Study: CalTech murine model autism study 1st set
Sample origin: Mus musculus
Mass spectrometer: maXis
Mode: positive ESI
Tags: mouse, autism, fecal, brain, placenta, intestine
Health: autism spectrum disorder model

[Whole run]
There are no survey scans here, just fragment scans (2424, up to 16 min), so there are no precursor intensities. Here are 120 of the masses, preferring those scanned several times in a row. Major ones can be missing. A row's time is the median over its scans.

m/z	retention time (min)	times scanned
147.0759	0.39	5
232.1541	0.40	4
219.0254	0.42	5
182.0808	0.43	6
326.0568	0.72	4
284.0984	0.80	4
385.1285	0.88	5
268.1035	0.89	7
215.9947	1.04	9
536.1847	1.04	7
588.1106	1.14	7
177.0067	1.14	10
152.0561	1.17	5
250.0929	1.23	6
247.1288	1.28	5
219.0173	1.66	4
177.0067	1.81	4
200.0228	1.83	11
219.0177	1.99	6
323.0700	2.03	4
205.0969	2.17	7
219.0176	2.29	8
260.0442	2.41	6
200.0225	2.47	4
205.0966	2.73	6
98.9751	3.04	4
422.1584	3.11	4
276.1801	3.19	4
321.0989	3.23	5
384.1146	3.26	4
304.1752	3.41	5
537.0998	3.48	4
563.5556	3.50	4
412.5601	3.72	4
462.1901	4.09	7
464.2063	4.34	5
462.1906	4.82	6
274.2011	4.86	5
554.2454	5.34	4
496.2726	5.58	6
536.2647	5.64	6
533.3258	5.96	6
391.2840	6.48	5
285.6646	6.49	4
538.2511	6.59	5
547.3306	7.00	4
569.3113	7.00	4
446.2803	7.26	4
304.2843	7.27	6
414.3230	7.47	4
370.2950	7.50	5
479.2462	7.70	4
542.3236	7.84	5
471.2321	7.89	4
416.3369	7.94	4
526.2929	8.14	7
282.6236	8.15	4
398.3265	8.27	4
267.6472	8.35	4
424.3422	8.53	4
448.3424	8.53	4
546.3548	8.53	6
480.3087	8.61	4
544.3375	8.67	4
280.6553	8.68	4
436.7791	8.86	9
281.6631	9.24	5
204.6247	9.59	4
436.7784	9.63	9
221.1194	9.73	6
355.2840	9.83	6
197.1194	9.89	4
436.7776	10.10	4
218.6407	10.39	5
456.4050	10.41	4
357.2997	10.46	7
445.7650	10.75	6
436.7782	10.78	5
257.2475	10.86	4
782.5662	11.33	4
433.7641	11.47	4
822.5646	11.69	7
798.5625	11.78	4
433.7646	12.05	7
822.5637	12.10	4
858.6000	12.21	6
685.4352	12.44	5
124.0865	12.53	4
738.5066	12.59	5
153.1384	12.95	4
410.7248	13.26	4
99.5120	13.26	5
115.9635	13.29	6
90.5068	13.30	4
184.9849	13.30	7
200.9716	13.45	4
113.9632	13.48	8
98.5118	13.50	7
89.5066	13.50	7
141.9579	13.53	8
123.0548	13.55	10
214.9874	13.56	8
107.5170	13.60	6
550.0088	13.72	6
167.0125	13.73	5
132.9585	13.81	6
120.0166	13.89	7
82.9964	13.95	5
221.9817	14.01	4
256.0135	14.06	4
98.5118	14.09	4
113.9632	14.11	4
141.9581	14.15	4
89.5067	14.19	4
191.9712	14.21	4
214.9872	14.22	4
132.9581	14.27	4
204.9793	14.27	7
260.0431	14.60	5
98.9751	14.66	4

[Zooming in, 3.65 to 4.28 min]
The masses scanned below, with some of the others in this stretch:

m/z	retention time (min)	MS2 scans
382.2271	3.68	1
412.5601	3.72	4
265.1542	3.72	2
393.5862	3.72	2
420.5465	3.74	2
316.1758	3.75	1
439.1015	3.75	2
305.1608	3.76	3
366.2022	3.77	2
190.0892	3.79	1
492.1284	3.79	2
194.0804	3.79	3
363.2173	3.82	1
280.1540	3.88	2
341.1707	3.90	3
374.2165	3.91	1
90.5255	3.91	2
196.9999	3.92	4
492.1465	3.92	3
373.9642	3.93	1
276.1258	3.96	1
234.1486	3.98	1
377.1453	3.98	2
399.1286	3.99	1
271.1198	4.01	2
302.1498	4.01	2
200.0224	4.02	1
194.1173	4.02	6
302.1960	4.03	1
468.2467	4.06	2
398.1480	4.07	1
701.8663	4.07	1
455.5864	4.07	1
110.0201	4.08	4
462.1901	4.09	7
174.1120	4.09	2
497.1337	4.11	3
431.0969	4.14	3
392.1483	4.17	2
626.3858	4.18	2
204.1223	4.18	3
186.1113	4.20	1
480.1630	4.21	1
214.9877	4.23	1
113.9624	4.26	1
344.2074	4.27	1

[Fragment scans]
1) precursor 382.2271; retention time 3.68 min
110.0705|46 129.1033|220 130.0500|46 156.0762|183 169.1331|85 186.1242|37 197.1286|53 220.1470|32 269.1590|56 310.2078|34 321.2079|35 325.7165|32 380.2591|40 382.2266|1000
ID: Fragments with one fitting formula: 130.0500 C5H8NO3+, 110.0705 C5H8N3+.

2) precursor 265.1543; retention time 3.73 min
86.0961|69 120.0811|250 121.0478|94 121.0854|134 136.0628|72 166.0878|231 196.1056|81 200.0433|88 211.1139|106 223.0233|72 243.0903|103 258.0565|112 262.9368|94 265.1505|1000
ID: Fragments with one fitting formula: 121.0854 C5H13O3+, 120.0811 C8H10N+, 86.0961 C5H12N+.

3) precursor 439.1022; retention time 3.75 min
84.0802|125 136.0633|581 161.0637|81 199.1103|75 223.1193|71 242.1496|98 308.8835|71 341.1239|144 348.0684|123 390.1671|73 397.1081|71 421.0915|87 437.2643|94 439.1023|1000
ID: Precursor loses H2O to 421.0915, H3PO4 to 341.1239. Fragments with one fitting formula: 84.0802 C5H10N+.

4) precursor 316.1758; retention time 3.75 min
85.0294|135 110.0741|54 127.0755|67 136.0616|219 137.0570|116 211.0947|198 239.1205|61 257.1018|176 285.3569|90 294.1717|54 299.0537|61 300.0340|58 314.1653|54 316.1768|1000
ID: Tentative composition C15H26NO6+. This spectrum alone may not be enough to confirm it.

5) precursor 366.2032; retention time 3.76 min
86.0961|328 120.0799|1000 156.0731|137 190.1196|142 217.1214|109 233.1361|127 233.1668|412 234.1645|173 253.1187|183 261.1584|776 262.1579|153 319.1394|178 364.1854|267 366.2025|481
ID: Likely formula C18H27N3O5 ([M+H]+, ion C18H28N3O5+). (p = 0.75).
Possible structures for C18H27N3O5 [M+H]+ (probability):
Phe-Leu-Ser, CC(C)CC(NC(=O)C(N)Cc1ccccc1)C(=O)NC(CO)C(=O)O, p=0.20
Phe-Ile-Ser, CCC(C)C(NC(=O)C(N)Cc1ccccc1)C(=O)NC(CO)C(=O)O, p=0.17
Leu-Phe-Ser, CC(C)CC(N)C(=O)NC(Cc1ccccc1)C(=O)NC(CO)C(=O)O, p=0.12
Ile-Phe-Ser, CCC(C)C(N)C(=O)NC(Cc1ccccc1)C(=O)NC(CO)C(=O)O, p=0.06
Leu-Ser-Phe, CC(C)CC(N)C(=O)NC(CO)C(=O)NC(Cc1ccccc1)C(=O)O, p=0.05
not listed, p=0.40
Assigned peaks:
m/z 366.2025 C18H28N3O5+ (precursor)
m/z 319.1394 C17H21NO5+•
m/z 261.1584 C15H21N2O2+ (C3H7NO3 lost)
m/z 253.1187 C12H17N2O4+ (C6H11NO lost)
m/z 217.1214 C14H17O2+ (C4H11N3O3 lost)
m/z 120.0799 C8H10N+
m/z 86.0961 C5H12N+

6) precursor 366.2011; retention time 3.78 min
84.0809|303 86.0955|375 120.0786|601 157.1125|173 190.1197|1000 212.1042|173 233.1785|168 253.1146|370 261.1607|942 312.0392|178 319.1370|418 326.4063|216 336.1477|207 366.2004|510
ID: Tentative composition C18H28N3O5+. A better scan would help confirm this.

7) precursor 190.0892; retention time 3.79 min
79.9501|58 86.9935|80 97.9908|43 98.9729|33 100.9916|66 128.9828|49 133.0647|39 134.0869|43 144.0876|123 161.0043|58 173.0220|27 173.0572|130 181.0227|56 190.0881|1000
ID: Tentative composition C8H16NO2S+. A better scan would help confirm this.

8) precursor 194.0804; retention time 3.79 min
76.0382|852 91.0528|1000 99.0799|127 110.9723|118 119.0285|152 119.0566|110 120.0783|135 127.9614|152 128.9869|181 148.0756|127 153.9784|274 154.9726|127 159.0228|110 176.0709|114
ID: Ion formula C10H12NO3+; adduct and structure open.

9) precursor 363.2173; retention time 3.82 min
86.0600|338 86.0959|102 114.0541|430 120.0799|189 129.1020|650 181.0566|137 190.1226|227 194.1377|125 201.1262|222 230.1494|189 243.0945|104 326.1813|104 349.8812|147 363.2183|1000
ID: Fragments with one fitting formula: 120.0799 C8H10N+, 114.0541 C5H8NO2+, 86.0959 C5H12N+, 86.0600 C4H8NO+.

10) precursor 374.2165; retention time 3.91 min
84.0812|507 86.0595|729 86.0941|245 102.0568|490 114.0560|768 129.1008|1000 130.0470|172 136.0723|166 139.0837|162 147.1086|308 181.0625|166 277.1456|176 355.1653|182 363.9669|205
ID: Fragments with one fitting formula: 86.0595 C4H8NO+, 84.0812 C5H10N+.

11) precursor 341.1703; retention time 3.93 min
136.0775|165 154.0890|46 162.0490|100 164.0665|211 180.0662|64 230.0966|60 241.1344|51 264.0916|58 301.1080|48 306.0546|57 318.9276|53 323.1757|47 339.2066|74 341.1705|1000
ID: Not annotated.

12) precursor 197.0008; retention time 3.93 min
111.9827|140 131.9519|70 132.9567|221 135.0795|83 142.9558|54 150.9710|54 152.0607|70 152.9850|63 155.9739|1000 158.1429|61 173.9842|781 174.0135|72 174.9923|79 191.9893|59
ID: Reads as inorganic or metal-containing ion. (p = 0.80)

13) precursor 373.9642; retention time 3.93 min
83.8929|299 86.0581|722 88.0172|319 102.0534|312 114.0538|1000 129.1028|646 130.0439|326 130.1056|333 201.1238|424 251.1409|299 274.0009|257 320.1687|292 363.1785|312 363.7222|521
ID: Fragments with one fitting formula: 129.1028 C6H13N2O+, 114.0538 C5H8NO2+.

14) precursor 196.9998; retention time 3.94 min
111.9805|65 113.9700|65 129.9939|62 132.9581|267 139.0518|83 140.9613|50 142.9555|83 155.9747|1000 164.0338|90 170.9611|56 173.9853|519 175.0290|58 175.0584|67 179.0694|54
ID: Reads as inorganic or metal-containing ion. (p = 0.80)

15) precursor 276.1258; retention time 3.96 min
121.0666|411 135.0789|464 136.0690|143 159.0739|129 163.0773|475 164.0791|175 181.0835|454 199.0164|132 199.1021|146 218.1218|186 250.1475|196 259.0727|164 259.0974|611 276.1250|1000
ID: Tentative composition C12H22NO4S+.

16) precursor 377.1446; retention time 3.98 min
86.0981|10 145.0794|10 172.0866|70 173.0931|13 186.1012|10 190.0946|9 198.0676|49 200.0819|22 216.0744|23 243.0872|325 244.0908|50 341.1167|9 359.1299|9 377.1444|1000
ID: C17H20N4O6, [M+H]+: Riboflavin or an isomer (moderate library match). Cc1cc2nc3c(=O)[nH]c(=O)nc-3n(CC(O)C(O)C(O)CO)c2cc1C.
Assigned peaks:
m/z 377.1444 C17H21N4O6+ (precursor)
m/z 243.0872 C12H11N4O2+ (C5H10O4 lost)
m/z 200.0819 C11H10N3O+ (C6H11NO5 lost)
m/z 198.0676 C13H10O2+•
m/z 186.1012 C11H12N3+ (C6H9NO6 lost)
m/z 172.0866 C10H10N3+

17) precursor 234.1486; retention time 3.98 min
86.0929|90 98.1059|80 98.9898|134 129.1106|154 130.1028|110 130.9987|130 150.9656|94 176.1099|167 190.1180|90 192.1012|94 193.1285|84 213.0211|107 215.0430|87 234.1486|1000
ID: Tentative composition C14H20NO2+.

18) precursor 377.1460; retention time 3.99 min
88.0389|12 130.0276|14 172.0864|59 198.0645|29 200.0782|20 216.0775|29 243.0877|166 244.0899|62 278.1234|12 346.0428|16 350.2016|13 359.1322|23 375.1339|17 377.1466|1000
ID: [M+H]+ of C17H20N4O6; best candidate, uncertain: Riboflavin, Cc1cc2nc3c(=O)[nH]c(=O)nc-3n(CC(O)C(O)C(O)CO)c2cc1C. (p = 0.58). Class: Pteridines and derivatives.
Possible structures for C17H20N4O6 [M+H]+ (probability):
Riboflavin, Cc1cc2nc3c(=O)[nH]c(=O)nc-3n(CC(O)C(O)C(O)CO)c2cc1C, p=0.58
Cc1ccc2c(nc3c(=O)[nH]c(=O)nc-3n2CC(O)C(O)C(O)CO)c1C, p=0.10
Cc1ccc2nc3c(=O)[nH]c(=O)nc-3n(CC(O)C(O)C(O)CO)c2c1C, p=0.04
not listed, p=0.28
Assigned peaks:
m/z 377.1466 C17H21N4O6+ (precursor)
m/z 359.1322 C17H19N4O5+ (H2O lost)
m/z 243.0877 C12H11N4O2+ (C5H10O4 lost)
m/z 216.0775 C13H12O3+•
m/z 200.0782 C8H12N2O4+•
m/z 198.0645 C11H8N3O+ (C6H13NO5 lost)
m/z 172.0864 C10H10N3+
m/z 88.0389 C3H6NO2+

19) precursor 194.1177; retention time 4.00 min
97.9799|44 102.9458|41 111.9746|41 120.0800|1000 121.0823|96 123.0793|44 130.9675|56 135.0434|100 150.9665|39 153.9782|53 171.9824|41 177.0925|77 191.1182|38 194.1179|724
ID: Likely formula C11H15NO2 ([M+H]+, ion C11H16NO2+). A better scan would help confirm this. (p = 0.83).
Assigned peaks:
m/z 194.1179 C11H16NO2+ (precursor)
m/z 135.0434 C8H7O2+ (C3H9N lost)
m/z 123.0793 C8H11O+ (C3H5NO lost)
m/z 120.0800 C8H10N+ (C3H6O2 lost)

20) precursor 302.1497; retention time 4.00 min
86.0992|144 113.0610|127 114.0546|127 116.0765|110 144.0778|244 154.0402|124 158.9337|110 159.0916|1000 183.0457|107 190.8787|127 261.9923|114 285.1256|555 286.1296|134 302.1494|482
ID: Likely trp-pro, NC(Cc1c[nH]c2ccccc12)C(=O)N1CCCC1C(=O)O or a close isomer (C16H19N3O3, [M+H]+).

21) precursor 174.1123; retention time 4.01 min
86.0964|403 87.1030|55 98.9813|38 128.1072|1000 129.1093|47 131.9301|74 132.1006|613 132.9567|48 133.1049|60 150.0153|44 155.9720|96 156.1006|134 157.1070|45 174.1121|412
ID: N-acetyl-l-leucine, C8H15NO3, [M+H]+, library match (level 2). SMILES CC(=O)NC(CC(C)C)C(=O)O Stereochemistry is not determined. Belongs to Organic acids and derivatives > Carboxylic acids and derivatives.
Assigned peaks:
m/z 174.1121 C8H16NO3+ (precursor)
m/z 156.1006 C8H14NO2+ (H2O lost)
m/z 132.1006 C6H14NO2+ (C2H2O lost)
m/z 128.1072 C7H14NO+ (CH2O2 lost)
m/z 86.0964 C5H12N+ (C3H4O3 lost)

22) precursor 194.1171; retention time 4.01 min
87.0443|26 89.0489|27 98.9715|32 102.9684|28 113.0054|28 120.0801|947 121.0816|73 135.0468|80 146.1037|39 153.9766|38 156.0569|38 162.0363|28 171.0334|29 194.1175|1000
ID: Likely formula C11H15NO2 ([M+H]+, ion C11H16NO2+). A better scan would help confirm this. (p = 0.83).
Assigned peaks:
m/z 194.1175 C11H16NO2+ (precursor)
m/z 120.0801 C8H10N+ (C3H6O2 lost)

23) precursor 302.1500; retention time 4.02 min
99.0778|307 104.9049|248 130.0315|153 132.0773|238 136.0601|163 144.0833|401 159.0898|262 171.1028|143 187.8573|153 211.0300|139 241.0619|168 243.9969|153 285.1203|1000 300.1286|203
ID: Ion formula C16H20N3O3+; adduct and structure open. A better scan would help confirm this.

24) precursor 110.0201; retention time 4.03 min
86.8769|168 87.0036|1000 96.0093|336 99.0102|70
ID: Reads as inorganic or metal-containing ion. A better scan would help confirm this. (p = 0.90)

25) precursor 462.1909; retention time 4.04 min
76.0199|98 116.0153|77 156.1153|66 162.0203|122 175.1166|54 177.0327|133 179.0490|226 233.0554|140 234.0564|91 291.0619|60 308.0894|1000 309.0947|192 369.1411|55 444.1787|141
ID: Likely formula C19H31N3O8S ([M+H]+, ion C19H32N3O8S+). (p = 0.88).
Assigned peaks:
m/z 444.1787 C19H30N3O7S+ (H2O lost)
m/z 308.0894 C10H18N3O6S+ (C9H14O2 lost)
m/z 291.0619 C10H15N2O6S+ (C9H17NO2 lost)
m/z 234.0564 C12H12NO2S+
m/z 233.0554 C11H9N2O4+
m/z 116.0153 C4H6NOS+

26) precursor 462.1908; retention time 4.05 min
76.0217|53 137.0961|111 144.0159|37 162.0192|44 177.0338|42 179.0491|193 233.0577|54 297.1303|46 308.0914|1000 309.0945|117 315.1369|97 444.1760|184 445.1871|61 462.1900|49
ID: Likely formula C19H31N3O8S ([M+H]+, ion C19H32N3O8S+). (p = 0.90). Class: Carboxylic acids and derivatives.
Assigned peaks:
m/z 462.1900 C19H32N3O8S+ (precursor)
m/z 444.1760 C19H30N3O7S+ (H2O lost)
m/z 315.1369 C14H23N2O4S+ (C5H9NO4 lost)
m/z 137.0961 C9H13O+
m/z 76.0217 C2H6NS+

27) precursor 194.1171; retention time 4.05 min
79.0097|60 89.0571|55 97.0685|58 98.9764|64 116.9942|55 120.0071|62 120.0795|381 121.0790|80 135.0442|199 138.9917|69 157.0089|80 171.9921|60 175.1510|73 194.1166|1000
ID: Likely formula C11H15NO2 ([M+H]+, ion C11H16NO2+).

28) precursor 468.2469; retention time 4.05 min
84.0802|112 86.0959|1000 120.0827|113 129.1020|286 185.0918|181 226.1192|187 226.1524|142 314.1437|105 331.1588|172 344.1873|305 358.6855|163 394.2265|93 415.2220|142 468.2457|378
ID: Fragments with one fitting formula: 86.0959 C5H12N+, 84.0802 C5H10N+.

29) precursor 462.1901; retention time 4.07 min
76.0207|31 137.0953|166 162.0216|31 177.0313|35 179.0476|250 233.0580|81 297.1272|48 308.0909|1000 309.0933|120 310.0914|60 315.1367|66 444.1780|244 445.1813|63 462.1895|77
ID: Likely formula C19H31N3O8S ([M+H]+, ion C19H32N3O8S+). (p = 0.91). Class: Carboxylic acids and derivatives.
Assigned peaks:
m/z 462.1895 C19H32N3O8S+ (precursor)
m/z 444.1780 C19H30N3O7S+ (H2O lost)
m/z 315.1367 C14H23N2O4S+ (C5H9NO4 lost)
m/z 310.0914 C14H16NO7+
m/z 308.0909 C10H18N3O6S+ (C9H14O2 lost)
m/z 137.0953 C9H13O+

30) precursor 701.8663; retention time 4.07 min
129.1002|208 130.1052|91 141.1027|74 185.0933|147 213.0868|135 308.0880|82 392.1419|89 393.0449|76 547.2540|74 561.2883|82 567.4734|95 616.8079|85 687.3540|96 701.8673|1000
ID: Fragments with one fitting formula: 141.1027 C7H13N2O+.

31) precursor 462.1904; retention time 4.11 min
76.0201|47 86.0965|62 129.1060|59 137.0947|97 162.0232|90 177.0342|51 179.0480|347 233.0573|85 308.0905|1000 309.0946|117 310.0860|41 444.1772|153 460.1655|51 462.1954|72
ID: Likely formula C19H31N3O8S ([M+H]+, ion C19H32N3O8S+). (p = 0.89). Class: Carboxylic acids and derivatives.
Assigned peaks:
m/z 444.1772 C19H30N3O7S+ (H2O lost)
m/z 308.0905 C10H18N3O6S+ (C9H14O2 lost)
m/z 233.0573 C8H13N2O4S+
m/z 137.0947 C9H13O+
m/z 86.0965 C5H12N+

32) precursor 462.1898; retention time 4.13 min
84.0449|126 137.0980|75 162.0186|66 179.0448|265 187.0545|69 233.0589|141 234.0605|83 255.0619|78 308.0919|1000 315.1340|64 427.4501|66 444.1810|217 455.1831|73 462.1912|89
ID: Likely formula C19H31N3O8S ([M+H]+, ion C19H32N3O8S+). (p = 0.73). Class: Carboxylic acids and derivatives.
Assigned peaks:
m/z 462.1912 C19H32N3O8S+ (precursor)
m/z 444.1810 C19H30N3O7S+ (H2O lost)
m/z 315.1340 C17H19N2O4+
m/z 234.0605 C8H12NO7+
m/z 179.0448 C8H7N2O3+
m/z 84.0449 C4H6NO+

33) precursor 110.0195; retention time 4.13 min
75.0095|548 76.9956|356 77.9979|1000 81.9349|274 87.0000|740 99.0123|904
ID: Reads as inorganic or metal-containing ion. A better scan would help confirm this. (p = 0.71)

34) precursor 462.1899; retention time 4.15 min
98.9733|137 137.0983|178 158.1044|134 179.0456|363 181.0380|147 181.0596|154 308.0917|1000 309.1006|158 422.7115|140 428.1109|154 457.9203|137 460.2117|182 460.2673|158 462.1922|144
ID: Tentative composition C19H32N3O8S+. A better scan would help confirm this. (p = 0.77).
Assigned peaks:
m/z 462.1922 C19H32N3O8S+ (precursor)
m/z 309.1006 C12H21O7S+ (C7H11N3O lost)
m/z 181.0596 C8H9N2O3+
m/z 179.0456 C8H7N2O3+
m/z 98.9733 H3O4S+

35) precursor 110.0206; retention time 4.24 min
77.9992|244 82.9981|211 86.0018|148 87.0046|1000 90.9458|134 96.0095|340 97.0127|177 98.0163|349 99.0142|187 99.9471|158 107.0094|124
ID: Reads as inorganic or metal-containing ion. A better scan would help confirm this. (p = 0.89)

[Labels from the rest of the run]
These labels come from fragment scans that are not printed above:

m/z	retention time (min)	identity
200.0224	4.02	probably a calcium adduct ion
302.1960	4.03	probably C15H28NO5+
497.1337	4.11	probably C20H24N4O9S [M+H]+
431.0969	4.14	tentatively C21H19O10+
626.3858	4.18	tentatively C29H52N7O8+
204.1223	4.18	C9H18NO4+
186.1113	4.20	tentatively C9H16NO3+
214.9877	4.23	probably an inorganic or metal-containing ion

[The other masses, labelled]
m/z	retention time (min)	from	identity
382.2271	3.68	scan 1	unassigned
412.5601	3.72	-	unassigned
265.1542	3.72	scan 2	unassigned
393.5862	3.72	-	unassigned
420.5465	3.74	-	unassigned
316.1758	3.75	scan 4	tentatively C15H26NO6+
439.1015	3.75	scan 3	unassigned
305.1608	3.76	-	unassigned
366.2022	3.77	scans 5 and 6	probably C18H27N3O5 [M+H]+
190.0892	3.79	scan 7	tentatively C8H16NO2S+
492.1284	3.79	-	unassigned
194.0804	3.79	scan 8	probably C10H12NO3+
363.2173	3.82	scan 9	unassigned
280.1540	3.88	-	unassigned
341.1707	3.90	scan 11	unassigned
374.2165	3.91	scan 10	unassigned
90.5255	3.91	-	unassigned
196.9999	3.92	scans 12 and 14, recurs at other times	probably an inorganic or metal-containing ion (perhaps background, or a peak's tail)
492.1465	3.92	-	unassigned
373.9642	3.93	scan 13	unassigned
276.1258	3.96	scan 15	tentatively C12H22NO4S+
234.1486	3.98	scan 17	tentatively C14H20NO2+
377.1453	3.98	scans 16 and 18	tentatively Riboflavin or an isomer, C17H20N4O6 [M+H]+
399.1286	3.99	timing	probably [M+Na]+ of the molecule that gives 377.1453 (tentatively Riboflavin or an isomer)
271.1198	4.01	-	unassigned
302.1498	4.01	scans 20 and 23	likely trp-pro or an isomer, C16H19N3O3 [M+H]+
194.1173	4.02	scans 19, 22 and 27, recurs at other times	probably C11H15NO2 [M+H]+ (perhaps background, or a peak's tail)
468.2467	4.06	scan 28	unassigned
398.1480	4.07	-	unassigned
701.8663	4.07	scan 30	unassigned
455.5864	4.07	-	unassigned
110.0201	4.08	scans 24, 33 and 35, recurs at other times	probably an inorganic or metal-containing ion (perhaps background, or a peak's tail)
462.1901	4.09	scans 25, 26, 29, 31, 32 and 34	probably C19H31N3O8S [M+H]+
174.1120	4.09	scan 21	putatively N-acetyl-l-leucine or an isomer, C8H15NO3 [M+H]+
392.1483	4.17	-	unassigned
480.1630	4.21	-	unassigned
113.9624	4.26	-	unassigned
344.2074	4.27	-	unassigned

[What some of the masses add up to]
- At 3.98 min, 2 masses probably come from one molecule, tentatively Riboflavin or an isomer (C17H20N4O6): 377.1453 [M+H]+ and 399.1286 [M+Na]+.